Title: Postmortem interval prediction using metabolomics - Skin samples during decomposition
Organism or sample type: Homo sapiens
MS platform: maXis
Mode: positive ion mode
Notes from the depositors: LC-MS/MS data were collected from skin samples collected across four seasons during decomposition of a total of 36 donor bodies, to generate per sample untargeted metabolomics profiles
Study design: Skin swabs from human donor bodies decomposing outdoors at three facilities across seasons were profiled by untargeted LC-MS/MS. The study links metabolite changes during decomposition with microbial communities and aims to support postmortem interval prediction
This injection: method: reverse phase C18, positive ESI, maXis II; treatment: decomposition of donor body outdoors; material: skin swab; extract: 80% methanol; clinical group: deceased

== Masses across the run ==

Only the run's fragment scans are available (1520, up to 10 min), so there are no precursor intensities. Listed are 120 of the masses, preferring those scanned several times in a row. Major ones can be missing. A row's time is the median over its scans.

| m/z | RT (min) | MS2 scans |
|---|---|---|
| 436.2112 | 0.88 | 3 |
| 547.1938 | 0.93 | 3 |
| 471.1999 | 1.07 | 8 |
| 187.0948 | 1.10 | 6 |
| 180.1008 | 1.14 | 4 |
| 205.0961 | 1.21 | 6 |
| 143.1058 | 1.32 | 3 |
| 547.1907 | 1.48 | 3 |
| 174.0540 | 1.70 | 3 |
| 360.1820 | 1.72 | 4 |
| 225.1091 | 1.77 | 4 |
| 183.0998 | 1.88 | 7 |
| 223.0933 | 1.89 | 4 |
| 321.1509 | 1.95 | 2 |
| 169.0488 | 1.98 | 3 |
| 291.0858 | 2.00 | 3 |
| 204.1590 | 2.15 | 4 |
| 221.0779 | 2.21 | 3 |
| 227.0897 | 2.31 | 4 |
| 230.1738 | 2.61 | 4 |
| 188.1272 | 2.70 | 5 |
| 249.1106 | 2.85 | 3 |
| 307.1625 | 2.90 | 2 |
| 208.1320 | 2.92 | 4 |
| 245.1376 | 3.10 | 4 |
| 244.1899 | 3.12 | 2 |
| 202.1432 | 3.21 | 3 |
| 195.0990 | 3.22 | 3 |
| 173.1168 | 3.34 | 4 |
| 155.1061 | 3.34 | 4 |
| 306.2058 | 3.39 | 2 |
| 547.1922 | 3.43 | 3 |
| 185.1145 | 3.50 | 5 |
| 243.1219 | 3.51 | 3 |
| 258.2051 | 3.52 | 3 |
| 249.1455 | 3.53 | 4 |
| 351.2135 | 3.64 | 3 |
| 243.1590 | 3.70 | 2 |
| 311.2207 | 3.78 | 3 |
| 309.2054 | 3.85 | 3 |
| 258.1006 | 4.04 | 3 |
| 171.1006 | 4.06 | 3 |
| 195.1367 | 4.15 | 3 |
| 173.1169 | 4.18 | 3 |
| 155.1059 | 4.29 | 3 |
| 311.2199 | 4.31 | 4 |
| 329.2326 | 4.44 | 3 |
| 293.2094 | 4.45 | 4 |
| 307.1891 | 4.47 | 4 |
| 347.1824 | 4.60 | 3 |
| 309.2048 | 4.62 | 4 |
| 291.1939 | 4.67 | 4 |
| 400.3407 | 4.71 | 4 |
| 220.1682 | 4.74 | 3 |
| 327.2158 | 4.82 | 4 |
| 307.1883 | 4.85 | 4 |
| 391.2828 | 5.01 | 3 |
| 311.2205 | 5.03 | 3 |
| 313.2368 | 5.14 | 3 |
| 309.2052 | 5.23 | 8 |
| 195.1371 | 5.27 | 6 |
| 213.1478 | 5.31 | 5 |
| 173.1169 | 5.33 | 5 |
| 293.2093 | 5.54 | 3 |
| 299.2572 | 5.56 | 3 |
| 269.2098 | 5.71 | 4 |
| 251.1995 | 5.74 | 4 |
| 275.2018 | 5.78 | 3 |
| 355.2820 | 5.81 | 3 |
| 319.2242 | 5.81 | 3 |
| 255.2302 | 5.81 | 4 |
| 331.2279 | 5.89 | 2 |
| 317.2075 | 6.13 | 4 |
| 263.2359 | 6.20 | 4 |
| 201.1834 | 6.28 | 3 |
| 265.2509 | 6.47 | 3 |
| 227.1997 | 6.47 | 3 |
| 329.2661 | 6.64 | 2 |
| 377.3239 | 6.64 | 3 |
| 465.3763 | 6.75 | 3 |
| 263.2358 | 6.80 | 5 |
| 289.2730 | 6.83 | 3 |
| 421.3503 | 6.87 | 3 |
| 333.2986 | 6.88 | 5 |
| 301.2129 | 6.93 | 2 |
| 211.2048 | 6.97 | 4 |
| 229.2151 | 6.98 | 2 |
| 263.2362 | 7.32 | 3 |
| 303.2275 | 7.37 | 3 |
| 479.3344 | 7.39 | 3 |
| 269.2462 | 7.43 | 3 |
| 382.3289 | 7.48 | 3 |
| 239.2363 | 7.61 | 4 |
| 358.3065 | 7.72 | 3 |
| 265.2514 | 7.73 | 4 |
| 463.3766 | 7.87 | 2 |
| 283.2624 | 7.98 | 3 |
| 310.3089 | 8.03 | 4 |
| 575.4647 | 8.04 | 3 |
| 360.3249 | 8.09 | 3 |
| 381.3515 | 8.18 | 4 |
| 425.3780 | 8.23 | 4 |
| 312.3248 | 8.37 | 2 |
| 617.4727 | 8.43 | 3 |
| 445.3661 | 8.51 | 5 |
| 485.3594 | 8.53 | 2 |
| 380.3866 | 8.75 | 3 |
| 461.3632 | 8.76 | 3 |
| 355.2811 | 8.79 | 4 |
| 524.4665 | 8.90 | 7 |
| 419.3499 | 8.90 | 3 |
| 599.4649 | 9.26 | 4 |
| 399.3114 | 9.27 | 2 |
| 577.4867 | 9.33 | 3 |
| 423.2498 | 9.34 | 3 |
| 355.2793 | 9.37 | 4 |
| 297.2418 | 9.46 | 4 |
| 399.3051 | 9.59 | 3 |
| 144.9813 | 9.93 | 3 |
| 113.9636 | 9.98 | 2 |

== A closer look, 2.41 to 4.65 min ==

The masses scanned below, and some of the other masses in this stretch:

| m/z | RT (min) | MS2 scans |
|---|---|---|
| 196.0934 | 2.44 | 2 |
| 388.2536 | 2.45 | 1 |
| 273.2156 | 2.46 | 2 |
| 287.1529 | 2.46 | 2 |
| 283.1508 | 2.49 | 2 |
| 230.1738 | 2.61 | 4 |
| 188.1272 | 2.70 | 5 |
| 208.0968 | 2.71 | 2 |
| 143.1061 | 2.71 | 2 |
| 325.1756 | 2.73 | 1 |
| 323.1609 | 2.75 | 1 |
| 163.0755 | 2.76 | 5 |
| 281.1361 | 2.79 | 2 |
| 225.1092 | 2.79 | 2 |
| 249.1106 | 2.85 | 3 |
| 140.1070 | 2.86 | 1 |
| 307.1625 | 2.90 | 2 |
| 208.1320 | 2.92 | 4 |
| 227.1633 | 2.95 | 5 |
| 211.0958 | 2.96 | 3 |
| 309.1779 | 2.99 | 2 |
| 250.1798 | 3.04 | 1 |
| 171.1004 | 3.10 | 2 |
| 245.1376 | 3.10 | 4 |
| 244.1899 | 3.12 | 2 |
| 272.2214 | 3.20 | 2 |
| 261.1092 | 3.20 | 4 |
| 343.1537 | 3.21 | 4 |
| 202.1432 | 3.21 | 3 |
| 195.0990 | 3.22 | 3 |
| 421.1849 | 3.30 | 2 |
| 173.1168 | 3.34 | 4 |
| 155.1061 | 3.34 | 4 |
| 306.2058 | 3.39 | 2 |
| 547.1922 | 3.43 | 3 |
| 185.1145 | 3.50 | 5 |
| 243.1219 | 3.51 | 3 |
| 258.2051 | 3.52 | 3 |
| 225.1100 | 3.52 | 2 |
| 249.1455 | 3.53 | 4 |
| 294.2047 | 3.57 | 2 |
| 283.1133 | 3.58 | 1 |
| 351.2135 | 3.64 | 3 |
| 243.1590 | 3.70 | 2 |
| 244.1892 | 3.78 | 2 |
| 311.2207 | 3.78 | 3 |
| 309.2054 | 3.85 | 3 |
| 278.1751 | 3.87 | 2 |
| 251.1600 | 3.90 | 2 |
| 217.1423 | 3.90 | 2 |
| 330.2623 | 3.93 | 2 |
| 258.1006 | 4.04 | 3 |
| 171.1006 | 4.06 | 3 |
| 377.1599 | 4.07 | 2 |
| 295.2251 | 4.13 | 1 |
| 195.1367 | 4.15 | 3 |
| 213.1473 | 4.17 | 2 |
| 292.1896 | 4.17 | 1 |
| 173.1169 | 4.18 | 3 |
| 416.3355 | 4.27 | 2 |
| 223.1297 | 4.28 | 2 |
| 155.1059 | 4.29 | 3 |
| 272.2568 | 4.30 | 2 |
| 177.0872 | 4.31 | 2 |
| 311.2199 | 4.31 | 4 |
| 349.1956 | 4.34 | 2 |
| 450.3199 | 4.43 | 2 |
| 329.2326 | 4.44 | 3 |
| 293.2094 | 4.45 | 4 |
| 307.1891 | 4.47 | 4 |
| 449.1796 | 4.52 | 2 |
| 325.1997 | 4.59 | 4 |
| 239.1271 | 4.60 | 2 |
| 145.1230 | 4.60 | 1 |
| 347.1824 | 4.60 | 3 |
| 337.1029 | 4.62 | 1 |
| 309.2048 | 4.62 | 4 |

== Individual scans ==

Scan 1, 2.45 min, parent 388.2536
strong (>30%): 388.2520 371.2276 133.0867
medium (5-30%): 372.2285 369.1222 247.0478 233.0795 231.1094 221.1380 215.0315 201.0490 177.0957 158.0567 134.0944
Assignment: Composition C16H38NO9+; not identified further. This ion alone may not settle the call.

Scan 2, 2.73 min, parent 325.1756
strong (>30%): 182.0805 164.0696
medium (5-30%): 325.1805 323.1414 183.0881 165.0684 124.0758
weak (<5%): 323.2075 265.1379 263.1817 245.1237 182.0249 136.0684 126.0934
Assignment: Best ion formula, uncertain: C16H25N2O5+. This spectrum alone may not be enough to confirm it.

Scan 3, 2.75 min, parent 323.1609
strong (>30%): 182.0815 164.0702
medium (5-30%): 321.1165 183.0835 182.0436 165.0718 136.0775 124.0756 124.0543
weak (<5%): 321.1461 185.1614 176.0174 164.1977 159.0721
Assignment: Best ion formula, uncertain: C16H23N2O5+.

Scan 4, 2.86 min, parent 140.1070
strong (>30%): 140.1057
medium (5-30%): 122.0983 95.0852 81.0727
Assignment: Precursor loses CH3NO to 95.0852. Ion C8H14NO+, likely [M+H]+ of C8H13NO; structure open.
Possible structures for C8H13NO [M+H]+ (probability): 2-[(1S,2R)-2-hydroxycyclohexyl]acetonitrile, N#CCC1CCCCC1O 0.09; 3a-methyl-1,2,3,4,5,6a-hexahydrocyclopenta[c]pyrrol-6-one, CC12CCC(=O)C1CNC2 0.04; N-(2-cyclohex-3-en-1-ylethylidene)hydroxylamine, ON=CCC1CC=CCC1 0.04; N-(3-bicyclo[3.2.1]octanylidene)hydroxylamine, ON=C1CC2CCC(C1)C2 0.03; something else 0.80

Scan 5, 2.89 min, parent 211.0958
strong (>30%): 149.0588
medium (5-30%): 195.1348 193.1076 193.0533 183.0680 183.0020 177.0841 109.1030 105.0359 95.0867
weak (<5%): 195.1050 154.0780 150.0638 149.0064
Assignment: [M+H]+ of C11H14O4, probably 2-(2-Hydroxyethoxy)ethyl benzoate, O=C(OCCOCCO)c1ccccc1. Likely class: Benzene and substituted derivatives. A better scan would help confirm this.
Possible structures for C11H14O4 [M+H]+ (probability): 2-(2-Hydroxyethoxy)ethyl benzoate, O=C(OCCOCCO)c1ccccc1 0.76; something else 0.24

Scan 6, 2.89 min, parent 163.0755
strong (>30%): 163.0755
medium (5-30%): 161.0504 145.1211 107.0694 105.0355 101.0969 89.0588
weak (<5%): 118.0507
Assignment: Best ion formula, uncertain: C10H11O2+. A better scan would help confirm this.

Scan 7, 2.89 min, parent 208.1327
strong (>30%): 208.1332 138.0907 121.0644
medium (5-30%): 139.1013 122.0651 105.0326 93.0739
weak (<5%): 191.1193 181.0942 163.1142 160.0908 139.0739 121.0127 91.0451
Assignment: Composition C12H18NO2+; not identified further. A better scan would help confirm this.

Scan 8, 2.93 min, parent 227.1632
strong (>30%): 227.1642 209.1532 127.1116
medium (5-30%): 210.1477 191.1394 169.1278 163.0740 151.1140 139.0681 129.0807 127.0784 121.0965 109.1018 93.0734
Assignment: Precursor loses H2O to 209.1532. Composition C13H23O3+; not identified further.

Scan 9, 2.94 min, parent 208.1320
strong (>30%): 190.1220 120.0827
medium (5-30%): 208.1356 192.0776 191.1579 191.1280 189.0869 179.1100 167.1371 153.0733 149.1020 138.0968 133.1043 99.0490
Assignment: Precursor loses H2O to 190.1220. Composition C12H18NO2+; not identified further. A better scan would help confirm this.

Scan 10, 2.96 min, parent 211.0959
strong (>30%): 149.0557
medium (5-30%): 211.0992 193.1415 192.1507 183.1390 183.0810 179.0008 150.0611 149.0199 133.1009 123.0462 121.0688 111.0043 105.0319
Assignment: Composition C11H15O4+; not identified further. A better scan would help confirm this. Much of the strong signal is not assigned to this ion.

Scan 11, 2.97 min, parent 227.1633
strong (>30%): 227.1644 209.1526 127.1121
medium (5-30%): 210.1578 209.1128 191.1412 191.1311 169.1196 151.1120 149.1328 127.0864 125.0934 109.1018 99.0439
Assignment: Precursor loses H2O to 209.1526. Best ion formula, uncertain: C13H23O3+.

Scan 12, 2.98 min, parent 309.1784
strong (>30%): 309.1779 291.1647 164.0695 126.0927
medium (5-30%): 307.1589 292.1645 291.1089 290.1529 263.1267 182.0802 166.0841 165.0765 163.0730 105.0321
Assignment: Ranked ion formulas (unconfirmed): C11H25N4O6+ 0.13. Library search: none.

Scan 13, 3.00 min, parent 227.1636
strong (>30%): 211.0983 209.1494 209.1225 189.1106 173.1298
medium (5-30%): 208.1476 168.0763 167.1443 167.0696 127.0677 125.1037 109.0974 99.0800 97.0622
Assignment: Precursor loses C2H4O2 to 167.1443. Best ion formula, uncertain: C13H23O3+.

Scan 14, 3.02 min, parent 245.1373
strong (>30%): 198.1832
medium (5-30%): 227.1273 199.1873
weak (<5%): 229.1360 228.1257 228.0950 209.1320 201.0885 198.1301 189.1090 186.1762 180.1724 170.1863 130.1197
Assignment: Best ion formula, uncertain: C12H21O5+. A better scan would help confirm this.

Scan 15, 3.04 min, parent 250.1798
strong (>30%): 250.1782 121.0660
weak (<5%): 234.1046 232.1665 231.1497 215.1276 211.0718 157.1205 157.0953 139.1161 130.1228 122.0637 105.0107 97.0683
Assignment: Composition C15H24NO2+; not identified further.

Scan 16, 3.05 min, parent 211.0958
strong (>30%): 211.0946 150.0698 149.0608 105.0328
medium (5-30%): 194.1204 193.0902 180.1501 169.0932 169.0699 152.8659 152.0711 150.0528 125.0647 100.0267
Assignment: Best ion formula, uncertain: C9H16NaO4+. This ion alone may not settle the call.

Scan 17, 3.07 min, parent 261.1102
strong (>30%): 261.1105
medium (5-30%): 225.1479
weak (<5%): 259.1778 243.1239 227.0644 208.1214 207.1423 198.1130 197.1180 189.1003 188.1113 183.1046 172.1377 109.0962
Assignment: Best ion formula, uncertain: C13H18NaO4+. This ion alone may not settle the call.

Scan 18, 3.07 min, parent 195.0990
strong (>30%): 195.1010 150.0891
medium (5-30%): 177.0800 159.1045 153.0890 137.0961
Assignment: Precursor loses C2H2O to 153.0890. Best ion formula, uncertain: C11H15O3+. A better scan would help confirm this.

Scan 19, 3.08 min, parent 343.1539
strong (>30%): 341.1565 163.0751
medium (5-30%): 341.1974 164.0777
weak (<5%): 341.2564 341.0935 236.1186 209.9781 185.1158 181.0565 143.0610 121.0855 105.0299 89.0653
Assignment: [M+H]+ of C20H22O5, probably Di(propylene glycol) dibenzoate, CC(COCC(C)OC(=O)c1ccccc1)OC(=O)c1ccccc1.
Possible structures for C20H22O5 [M+H]+ (probability): Di(propylene glycol) dibenzoate, CC(COCC(C)OC(=O)c1ccccc1)OC(=O)c1ccccc1 0.83; 2-(2-benzoyloxypropoxy)propyl benzoate, CC(COC(=O)c1ccccc1)OCC(C)OC(=O)c1ccccc1 0.05; something else 0.12

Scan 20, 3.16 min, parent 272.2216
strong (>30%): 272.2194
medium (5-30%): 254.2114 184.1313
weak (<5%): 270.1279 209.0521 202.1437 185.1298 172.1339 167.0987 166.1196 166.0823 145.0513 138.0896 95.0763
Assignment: Precursor loses H2O to 254.2114. Best ion formula, uncertain: C15H30NO3+.

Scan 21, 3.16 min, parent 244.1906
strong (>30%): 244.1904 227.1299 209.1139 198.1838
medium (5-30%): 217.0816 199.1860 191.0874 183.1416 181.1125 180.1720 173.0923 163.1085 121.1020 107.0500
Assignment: Best ion formula, uncertain: C13H26NO3+.

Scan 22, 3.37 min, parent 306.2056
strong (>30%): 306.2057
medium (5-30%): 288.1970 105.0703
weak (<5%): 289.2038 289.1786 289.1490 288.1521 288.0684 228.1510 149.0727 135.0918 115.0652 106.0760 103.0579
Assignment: Ion C18H28NO3+, likely [M+H]+ of C18H27NO3; structure open.

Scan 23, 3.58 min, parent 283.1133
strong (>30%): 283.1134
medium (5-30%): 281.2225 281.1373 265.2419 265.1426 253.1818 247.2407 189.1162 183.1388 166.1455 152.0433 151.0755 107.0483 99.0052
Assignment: Best ion formula, uncertain: C12H20NaO6+. This ion alone may not settle the call.

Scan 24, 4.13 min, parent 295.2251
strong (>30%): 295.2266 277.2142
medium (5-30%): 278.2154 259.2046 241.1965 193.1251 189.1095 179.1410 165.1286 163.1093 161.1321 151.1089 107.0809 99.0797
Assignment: Composition C18H31O3+; not identified further. Likely class: Fatty Acyls.

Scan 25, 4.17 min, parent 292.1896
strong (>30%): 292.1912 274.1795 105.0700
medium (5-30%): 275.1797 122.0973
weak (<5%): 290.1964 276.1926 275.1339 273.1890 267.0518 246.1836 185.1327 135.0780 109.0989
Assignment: Ion C17H26NO3+, likely [M+H]+ of C17H25NO3; structure open. Likely class: Fatty Acyls.
Possible structures for C17H25NO3 [M+H]+ (probability): 9-oxo-9-(2-phenylethylamino)nonanoic acid, O=C(O)CCCCCCCC(=O)NCCc1ccccc1 (in silico) 0.19; 9-hydroxy-8-oxo-N-(2-phenylethyl)nonanamide, O=C(CO)CCCCCCC(=O)NCCc1ccccc1 0.04; something else 0.77

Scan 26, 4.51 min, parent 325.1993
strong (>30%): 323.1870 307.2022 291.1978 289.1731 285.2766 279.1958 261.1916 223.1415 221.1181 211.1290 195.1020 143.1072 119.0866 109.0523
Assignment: Precursor loses CH2O2 to 279.1958. Best ion formula, uncertain: C18H29O5+. A better scan would help confirm this. Much of the strong signal is not assigned to this ion.

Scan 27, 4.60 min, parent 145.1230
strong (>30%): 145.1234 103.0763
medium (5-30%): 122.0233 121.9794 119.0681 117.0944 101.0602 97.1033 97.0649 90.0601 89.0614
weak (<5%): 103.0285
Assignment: Precursor loses C3H6 to 103.0763, C4H8 to 89.0614. Ion C8H17O2+, likely [M+H]+ of C8H16O2; structure open.
Possible structures for C8H16O2 [M+H]+ (probability): octanoate, CCCCCCCC(=O)O 0.41; Methyl heptanoate, CCCCCCC(=O)OC 0.14; Hexyl acetate, CCCCCCOC(C)=O 0.09; something else 0.36

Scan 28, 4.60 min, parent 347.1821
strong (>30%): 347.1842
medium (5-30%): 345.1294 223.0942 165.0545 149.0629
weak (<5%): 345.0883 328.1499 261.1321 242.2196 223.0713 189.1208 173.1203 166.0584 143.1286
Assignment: Best ion formula, uncertain: C20H27O5+. A better scan would help confirm this.

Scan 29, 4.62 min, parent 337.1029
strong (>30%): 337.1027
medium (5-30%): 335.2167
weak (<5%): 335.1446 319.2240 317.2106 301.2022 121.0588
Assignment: Best ion formula, uncertain: C18H18NaO5+. This ion alone may not settle the call.

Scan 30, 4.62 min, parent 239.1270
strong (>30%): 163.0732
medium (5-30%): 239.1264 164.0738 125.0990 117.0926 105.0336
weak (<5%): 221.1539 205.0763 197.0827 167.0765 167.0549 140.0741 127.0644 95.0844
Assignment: Composition C13H19O4+; not identified further. A better scan would help confirm this. Much of the strong signal is not assigned to this ion.

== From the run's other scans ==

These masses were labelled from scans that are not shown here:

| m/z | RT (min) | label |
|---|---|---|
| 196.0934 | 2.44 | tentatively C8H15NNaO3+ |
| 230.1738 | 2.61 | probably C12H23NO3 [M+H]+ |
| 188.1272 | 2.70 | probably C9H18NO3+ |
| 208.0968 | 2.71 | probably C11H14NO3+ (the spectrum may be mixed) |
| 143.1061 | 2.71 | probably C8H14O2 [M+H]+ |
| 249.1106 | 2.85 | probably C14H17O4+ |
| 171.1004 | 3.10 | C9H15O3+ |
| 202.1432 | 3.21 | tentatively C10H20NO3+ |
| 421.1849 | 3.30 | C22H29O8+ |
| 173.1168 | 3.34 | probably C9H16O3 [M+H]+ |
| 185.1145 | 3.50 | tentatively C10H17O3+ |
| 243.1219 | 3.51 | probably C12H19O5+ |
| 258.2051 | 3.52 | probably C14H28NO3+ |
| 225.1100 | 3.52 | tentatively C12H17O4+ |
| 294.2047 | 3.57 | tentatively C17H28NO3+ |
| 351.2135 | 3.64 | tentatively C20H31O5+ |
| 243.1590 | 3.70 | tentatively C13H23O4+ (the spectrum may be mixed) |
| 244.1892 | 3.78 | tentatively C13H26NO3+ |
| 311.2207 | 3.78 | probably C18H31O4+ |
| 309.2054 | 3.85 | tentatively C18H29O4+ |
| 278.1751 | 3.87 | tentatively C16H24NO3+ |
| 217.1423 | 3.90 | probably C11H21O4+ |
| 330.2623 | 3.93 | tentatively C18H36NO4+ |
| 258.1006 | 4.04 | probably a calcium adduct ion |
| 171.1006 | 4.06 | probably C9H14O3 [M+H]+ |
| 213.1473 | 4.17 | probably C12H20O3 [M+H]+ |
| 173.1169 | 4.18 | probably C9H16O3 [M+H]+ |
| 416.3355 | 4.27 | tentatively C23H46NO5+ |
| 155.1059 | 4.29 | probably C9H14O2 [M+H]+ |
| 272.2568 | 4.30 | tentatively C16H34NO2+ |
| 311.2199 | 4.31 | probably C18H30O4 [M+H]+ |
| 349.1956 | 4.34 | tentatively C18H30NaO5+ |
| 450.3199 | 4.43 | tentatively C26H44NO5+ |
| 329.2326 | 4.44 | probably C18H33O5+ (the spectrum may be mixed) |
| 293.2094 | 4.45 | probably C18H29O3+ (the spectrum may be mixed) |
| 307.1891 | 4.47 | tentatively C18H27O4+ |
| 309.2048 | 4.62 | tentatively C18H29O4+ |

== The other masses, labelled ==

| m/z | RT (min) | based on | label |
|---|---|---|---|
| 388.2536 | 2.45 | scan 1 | probably C16H38NO9+ |
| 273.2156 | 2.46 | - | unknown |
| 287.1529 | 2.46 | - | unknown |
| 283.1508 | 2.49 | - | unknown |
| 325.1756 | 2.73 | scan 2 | tentatively C16H25N2O5+ |
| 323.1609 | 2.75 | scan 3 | tentatively C16H23N2O5+ |
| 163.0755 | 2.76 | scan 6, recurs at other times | tentatively C10H11O2+ (perhaps background, or a peak's tail) |
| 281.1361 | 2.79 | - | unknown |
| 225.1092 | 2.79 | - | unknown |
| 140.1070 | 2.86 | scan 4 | probably C8H13NO [M+H]+ |
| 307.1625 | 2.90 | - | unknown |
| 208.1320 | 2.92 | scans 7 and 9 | probably C12H18NO2+ |
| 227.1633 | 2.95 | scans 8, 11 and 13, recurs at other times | probably C13H23O3+ (perhaps background, or a peak's tail) |
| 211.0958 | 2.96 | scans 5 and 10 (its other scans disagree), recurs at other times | likely 2-(2-Hydroxyethoxy)ethyl benzoate, C11H14O4 [M+H]+, usually a lab contaminant (perhaps background, or a peak's tail) |
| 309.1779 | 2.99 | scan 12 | unknown |
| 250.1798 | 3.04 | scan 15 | C15H24NO2+ |
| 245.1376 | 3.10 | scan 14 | tentatively C12H21O5+ |
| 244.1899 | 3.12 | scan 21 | tentatively C13H26NO3+ |
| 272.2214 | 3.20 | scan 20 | tentatively C15H30NO3+ |
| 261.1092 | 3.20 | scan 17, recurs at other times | tentatively C13H18NaO4+ (perhaps background, or a peak's tail) |
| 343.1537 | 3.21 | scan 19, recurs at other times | likely Di(propylene glycol) dibenzoate, C20H22O5 [M+H]+, usually a lab contaminant (perhaps background, or a peak's tail) |
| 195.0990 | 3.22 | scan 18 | tentatively C11H15O3+ |
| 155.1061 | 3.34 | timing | probably [M+H-H2O]+ of the molecule that gives 173.1168 (C9H16O3) |
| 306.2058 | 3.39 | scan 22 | probably C18H27NO3 [M+H]+ |
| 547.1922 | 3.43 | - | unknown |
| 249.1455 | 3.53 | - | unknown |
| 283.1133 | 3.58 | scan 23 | tentatively C12H20NaO6+ |
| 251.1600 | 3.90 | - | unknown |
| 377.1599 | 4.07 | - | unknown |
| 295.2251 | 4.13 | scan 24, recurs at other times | C18H31O3+ (perhaps background, or a peak's tail) |
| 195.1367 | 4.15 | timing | probably [M+H-H2O]+ of the molecule that gives 213.1473 (C12H20O3) |
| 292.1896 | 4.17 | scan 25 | probably C17H25NO3 [M+H]+ |
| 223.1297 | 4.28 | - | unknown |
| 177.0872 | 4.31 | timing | probably [M+Na]+ of the molecule that gives 155.1059 (C9H14O2) |
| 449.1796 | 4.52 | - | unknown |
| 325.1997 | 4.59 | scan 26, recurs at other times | tentatively C18H29O5+ (the spectrum may be mixed) (perhaps background, or a peak's tail) |
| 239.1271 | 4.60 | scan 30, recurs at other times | probably C13H19O4+ (the spectrum may be mixed) (perhaps background, or a peak's tail) |
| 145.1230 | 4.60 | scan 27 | probably C8H16O2 [M+H]+ |
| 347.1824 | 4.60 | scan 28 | tentatively C20H27O5+ |
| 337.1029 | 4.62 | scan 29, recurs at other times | tentatively C18H18NaO5+ (perhaps background, or a peak's tail) |

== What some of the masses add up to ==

- At 3.34 min, 2 masses probably come from one molecule, C9H16O3: 173.1168 [M+H]+ and 155.1061 [M+H-H2O]+.
- At 4.17 min, 2 masses probably come from one molecule, C12H20O3: 213.1473 [M+H]+ and 195.1367 [M+H-H2O]+.
- At 4.29 min, 2 masses probably come from one molecule, C9H14O2: 155.1059 [M+H]+ and 177.0872 [M+Na]+.